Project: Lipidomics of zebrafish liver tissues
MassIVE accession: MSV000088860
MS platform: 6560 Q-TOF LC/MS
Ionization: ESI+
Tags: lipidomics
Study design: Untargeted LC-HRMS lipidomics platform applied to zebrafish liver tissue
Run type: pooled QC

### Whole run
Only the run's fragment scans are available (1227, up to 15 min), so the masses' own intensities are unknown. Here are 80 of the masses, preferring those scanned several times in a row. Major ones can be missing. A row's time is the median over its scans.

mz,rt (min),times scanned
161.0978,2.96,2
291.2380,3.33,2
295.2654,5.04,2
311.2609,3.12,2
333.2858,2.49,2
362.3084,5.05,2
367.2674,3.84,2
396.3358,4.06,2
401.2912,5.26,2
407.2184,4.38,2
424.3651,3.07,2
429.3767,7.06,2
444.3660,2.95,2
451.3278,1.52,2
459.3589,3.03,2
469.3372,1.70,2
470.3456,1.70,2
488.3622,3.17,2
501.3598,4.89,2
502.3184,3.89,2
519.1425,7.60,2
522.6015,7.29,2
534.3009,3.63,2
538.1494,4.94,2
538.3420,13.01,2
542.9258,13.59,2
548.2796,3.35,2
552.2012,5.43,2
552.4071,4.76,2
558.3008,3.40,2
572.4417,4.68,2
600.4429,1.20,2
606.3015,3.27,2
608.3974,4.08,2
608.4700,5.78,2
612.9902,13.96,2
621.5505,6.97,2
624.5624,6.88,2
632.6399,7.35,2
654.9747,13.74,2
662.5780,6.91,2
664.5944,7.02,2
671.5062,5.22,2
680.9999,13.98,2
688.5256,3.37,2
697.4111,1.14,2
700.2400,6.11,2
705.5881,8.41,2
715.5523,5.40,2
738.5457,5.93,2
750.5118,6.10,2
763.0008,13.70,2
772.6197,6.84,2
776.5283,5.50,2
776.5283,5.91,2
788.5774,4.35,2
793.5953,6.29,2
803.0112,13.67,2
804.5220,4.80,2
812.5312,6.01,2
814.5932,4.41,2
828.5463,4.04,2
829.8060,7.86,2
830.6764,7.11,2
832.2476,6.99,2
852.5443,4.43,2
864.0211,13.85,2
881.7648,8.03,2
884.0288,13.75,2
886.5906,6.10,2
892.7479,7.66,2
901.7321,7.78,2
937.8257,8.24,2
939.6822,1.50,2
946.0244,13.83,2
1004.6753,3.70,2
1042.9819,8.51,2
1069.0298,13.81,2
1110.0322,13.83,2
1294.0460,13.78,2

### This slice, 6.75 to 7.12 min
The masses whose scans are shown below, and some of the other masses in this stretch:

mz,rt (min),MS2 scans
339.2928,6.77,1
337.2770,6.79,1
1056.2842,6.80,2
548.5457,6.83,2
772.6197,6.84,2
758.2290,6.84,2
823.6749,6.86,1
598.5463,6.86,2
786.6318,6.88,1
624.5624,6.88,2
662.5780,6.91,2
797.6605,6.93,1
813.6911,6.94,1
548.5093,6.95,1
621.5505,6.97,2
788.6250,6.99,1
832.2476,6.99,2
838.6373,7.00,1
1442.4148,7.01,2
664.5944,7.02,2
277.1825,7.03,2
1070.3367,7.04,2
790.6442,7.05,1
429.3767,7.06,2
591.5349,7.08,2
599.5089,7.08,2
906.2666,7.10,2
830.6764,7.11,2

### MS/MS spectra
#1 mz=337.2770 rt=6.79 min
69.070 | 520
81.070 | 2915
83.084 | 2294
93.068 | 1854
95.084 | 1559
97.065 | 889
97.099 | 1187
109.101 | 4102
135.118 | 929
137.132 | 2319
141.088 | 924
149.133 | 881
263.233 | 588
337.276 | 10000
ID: Tentatively the lipid MG 18:2 (C21H38O4, [M+H-H2O]+).
Peak formulas, by exact mass:
  337.276 = C21H37O3+ (precursor)
  149.133 = C11H17+
  137.132 = C10H17+
  135.118 = C10H15+
  109.101 = C8H13+
  97.065 = C6H9O+
  95.084 = C7H11+
  81.070 = C6H9+
  69.070 = C5H9+

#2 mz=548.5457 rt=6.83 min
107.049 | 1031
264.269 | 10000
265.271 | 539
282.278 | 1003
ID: Lipid: Cer 18:1;O2/18:0 (C36H71NO3, [M+H-H2O]+). Double-bond positions are not determined.
Peak formulas, by exact mass:
  282.278 = C18H36NO+
  264.269 = C18H34N+
  107.049 = C7H7O+

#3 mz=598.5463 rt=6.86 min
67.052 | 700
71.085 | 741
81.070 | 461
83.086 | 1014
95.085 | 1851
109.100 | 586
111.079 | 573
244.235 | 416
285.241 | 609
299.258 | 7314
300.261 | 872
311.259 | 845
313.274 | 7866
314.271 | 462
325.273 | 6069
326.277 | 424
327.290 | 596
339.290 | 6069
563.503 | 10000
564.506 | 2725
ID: Lipid: DG 33:1 (C36H68O5, [M+NH4]+).
Peak formulas, by exact mass:
  563.503 = C36H67O4+ loss of H2O + NH3
  339.290 = C21H39O3+
  327.290 = C20H39O3+
  325.273 = C20H37O3+
  313.274 = C19H37O3+
  311.259 = C19H35O3+
  299.258 = C18H35O3+
  285.241 = C17H33O3+
  109.100 = C8H13+
  95.085 = C7H11+
  83.086 = C6H11+
  81.070 = C6H9+
  71.085 = C5H11+

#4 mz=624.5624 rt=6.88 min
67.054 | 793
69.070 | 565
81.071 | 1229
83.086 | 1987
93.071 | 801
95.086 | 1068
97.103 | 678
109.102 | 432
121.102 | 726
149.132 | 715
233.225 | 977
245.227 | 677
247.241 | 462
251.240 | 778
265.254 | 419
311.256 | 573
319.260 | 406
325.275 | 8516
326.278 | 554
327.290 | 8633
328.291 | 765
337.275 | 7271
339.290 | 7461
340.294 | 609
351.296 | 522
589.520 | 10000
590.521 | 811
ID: diacylglycerol; DG 35:2; C38H70O5; [M+NH4]+.
Peak formulas, by exact mass:
  589.520 = C38H69O4+ loss of H2O + NH3
  339.290 = C21H39O3+
  337.275 = C21H37O3+
  327.290 = C20H39O3+
  325.275 = C20H37O3+
  311.256 = C19H35O3+
  265.254 = C18H33O+
  247.241 = C18H31+
  245.227 = C18H29+
  233.225 = C17H29+
  149.132 = C11H17+
  121.102 = C9H13+
  109.102 = C8H13+
  95.086 = C7H11+
  93.071 = C7H9+
  83.086 = C6H11+
  81.071 = C6H9+
  69.070 = C5H9+
  67.054 = C5H7+

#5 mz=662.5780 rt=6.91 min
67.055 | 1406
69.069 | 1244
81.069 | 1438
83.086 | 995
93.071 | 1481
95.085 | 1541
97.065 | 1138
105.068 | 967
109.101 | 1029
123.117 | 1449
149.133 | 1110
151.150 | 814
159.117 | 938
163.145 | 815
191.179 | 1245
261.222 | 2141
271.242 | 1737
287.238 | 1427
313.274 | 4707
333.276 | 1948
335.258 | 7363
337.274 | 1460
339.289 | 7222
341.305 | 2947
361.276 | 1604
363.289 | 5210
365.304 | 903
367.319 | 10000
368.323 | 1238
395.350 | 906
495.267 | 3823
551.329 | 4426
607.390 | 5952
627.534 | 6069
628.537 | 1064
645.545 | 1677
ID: DG 38:4, C41H72O5, [M+NH4]+; diacylglycerol by its class-specific fragments.
Peak formulas, by exact mass:
  645.545 = C41H73O5+ loss of NH3
  627.534 = C41H71O4+ loss of H2O + NH3
  395.350 = C25H47O3+
  367.319 = C23H43O3+
  365.304 = C23H41O3+
  363.289 = C23H39O3+
  361.276 = C26H35N+•
  341.305 = C21H41O3+
  339.289 = C21H39O3+
  337.274 = C21H37O3+
  335.258 = C21H35O3+
  333.276 = C22H37O2+
  313.274 = C19H37O3+
  287.238 = C20H31O+
  271.242 = C20H31+
  261.222 = C18H29O+
  191.179 = C14H23+
  159.117 = C12H15+
  149.133 = C11H17+
  123.117 = C9H15+
  109.101 = C8H13+
  97.065 = C6H9O+
  95.085 = C7H11+
  93.071 = C7H9+
  83.086 = C6H11+
  69.069 = C5H9+
  67.055 = C5H7+

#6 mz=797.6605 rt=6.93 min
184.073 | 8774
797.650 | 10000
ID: C46H90N2O6P+; most likely C46H89N2O6P as [M+H]+. No structure assigned. Likely class: Sphingolipids.
Peak formulas, by exact mass:
  797.650 = C46H90N2O6P+ (precursor)
  184.073 = C5H15NO4P+

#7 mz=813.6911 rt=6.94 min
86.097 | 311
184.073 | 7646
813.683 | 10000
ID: C47H94N2O6P+; most likely C47H93N2O6P as [M+H]+. No structure assigned. Likely class: Sphingolipids.
Peak formulas, by exact mass:
  813.683 = C47H94N2O6P+ (precursor)
  184.073 = C5H15NO4P+
  86.097 = C5H12N+

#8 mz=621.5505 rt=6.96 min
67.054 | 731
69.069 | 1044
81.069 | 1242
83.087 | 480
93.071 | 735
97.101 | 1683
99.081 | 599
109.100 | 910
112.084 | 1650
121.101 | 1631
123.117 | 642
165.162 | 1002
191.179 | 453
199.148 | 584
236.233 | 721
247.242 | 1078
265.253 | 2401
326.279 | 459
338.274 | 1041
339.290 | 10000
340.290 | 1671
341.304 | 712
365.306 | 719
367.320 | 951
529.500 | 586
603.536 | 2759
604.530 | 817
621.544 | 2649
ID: Ion formula probably C39H73O5+.
Peak formulas, by exact mass:
  621.544 = C39H73O5+ (precursor)
  603.536 = C39H71O4+ loss of H2O
  529.500 = C36H65O2+ loss of C3H8O3
  367.320 = C23H43O3+
  365.306 = C23H41O3+
  341.304 = C21H41O3+
  339.290 = C21H39O3+
  265.253 = C18H33O+
  247.242 = C18H31+
  199.148 = C15H19+
  191.179 = C14H23+
  123.117 = C9H15+
  121.101 = C9H13+
  109.100 = C8H13+
  99.081 = C6H11O+
  97.101 = C7H13+
  93.071 = C7H9+
  81.069 = C6H9+
  69.069 = C5H9+
  67.054 = C5H7+

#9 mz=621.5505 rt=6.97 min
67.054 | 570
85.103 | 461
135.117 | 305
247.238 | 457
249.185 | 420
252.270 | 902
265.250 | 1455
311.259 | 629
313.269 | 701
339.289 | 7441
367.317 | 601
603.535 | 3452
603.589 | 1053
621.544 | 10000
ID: C39H73O5+; most likely C39H72O5 as [M+H]+. No structure assigned. Likely class: Glycerolipids. A better scan would help confirm this.
Peak formulas, by exact mass:
  621.544 = C39H73O5+ (precursor)
  603.535 = C39H71O4+ loss of H2O
  339.289 = C21H39O3+
  311.259 = C19H35O3+
  249.185 = C16H25O2+
  135.117 = C10H15+
  67.054 = C5H7+

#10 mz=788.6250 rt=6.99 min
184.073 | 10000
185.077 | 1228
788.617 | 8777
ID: C44H87NO8P+; most likely C44H86NO8P as [M+H]+. No structure assigned. Likely class: Glycerophospholipids.
Peak formulas, by exact mass:
  788.617 = C44H87NO8P+ (precursor)
  184.073 = C5H15NO4P+

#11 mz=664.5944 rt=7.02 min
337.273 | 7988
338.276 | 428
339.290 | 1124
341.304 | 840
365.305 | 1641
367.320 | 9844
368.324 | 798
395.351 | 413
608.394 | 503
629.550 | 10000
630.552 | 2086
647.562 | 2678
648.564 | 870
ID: Lipid: DG 18:2_20:1 (C41H74O5, [M+NH4]+).
Peak formulas, by exact mass:
  647.562 = C41H75O5+ loss of NH3
  629.550 = C41H73O4+ loss of H2O + NH3
  395.351 = C25H47O3+
  367.320 = C23H43O3+
  365.305 = C23H41O3+
  341.304 = C21H41O3+
  339.290 = C21H39O3+
  337.273 = C21H37O3+

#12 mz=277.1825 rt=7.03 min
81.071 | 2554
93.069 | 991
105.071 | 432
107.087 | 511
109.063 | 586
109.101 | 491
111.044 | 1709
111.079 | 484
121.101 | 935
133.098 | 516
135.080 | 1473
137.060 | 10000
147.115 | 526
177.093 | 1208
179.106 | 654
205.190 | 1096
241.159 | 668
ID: The ion is C17H25O3+.
Peak formulas, by exact mass:
  241.159 = C17H21O+ loss of 2 H2O
  179.106 = C11H15O2+ loss of C6H10O
  137.060 = C8H9O2+
  135.080 = C9H11O+
  121.101 = C9H13+
  111.044 = C6H7O2+
  109.101 = C8H13+
  93.069 = C7H9+
  81.071 = C6H9+

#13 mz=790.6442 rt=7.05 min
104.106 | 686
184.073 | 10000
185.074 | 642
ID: Ion formula probably C44H89NO8P+. A better scan would help confirm this.
Peak formulas, by exact mass:
  184.073 = C5H15NO4P+

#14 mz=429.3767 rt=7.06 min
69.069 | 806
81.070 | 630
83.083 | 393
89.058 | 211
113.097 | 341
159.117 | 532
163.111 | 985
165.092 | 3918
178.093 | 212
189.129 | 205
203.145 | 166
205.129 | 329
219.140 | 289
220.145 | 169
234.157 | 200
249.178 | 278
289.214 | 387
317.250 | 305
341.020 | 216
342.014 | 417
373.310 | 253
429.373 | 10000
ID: The ion is C29H49O2+. A better scan would help confirm this.

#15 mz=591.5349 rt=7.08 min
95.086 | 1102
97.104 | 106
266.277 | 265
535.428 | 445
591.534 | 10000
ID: Ion formula probably C36H72NaO4+. Likely class: Glycerolipids.
Peak formulas, by exact mass:
  591.534 = C36H72NaO4+ (precursor)
  95.086 = C7H11+

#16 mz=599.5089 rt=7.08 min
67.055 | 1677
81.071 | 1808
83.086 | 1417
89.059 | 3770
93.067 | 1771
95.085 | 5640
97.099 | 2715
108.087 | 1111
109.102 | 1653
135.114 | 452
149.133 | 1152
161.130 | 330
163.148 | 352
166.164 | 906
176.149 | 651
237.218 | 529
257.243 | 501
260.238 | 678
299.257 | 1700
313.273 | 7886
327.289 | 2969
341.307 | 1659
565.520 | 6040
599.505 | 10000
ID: Ion formula probably C39H67O4+. A better scan would help confirm this.
Peak formulas, by exact mass:
  599.505 = C39H67O4+ (precursor)
  327.289 = C20H39O3+
  313.273 = C19H37O3+
  299.257 = C18H35O3+
  163.148 = C12H19+
  149.133 = C11H17+
  109.102 = C8H13+
  95.085 = C7H11+
  83.086 = C6H11+
  67.055 = C5H7+

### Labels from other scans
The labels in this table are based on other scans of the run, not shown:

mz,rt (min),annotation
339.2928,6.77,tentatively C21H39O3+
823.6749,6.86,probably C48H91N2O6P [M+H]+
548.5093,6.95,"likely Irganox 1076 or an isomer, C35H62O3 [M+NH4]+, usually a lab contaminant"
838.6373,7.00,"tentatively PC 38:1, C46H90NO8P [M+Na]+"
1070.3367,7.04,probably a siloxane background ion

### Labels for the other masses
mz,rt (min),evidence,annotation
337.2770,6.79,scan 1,"tentatively MG 18:2, C21H38O4 [M+H-H2O]+"
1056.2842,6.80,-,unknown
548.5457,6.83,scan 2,"Cer 18:1;O2/18:0, C36H71NO3 [M+H-H2O]+"
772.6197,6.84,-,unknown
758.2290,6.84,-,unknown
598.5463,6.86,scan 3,"DG 33:1, C36H68O5 [M+NH4]+"
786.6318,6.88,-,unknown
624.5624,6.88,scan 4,"DG 35:2, C38H70O5 [M+NH4]+"
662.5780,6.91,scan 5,"DG 38:4, C41H72O5 [M+NH4]+"
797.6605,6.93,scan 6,probably C46H89N2O6P [M+H]+
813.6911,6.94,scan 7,probably C47H93N2O6P [M+H]+
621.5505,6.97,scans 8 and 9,probably C39H72O5 [M+H]+
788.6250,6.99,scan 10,probably C44H86NO8P [M+H]+
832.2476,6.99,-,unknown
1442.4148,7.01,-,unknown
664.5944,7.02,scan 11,"DG 18:2_20:1, C41H74O5 [M+NH4]+"
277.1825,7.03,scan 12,C17H25O3+
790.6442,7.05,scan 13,tentatively C44H89NO8P+
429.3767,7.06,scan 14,probably C29H49O2+
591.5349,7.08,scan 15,tentatively C36H72NaO4+
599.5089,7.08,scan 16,tentatively C39H67O4+
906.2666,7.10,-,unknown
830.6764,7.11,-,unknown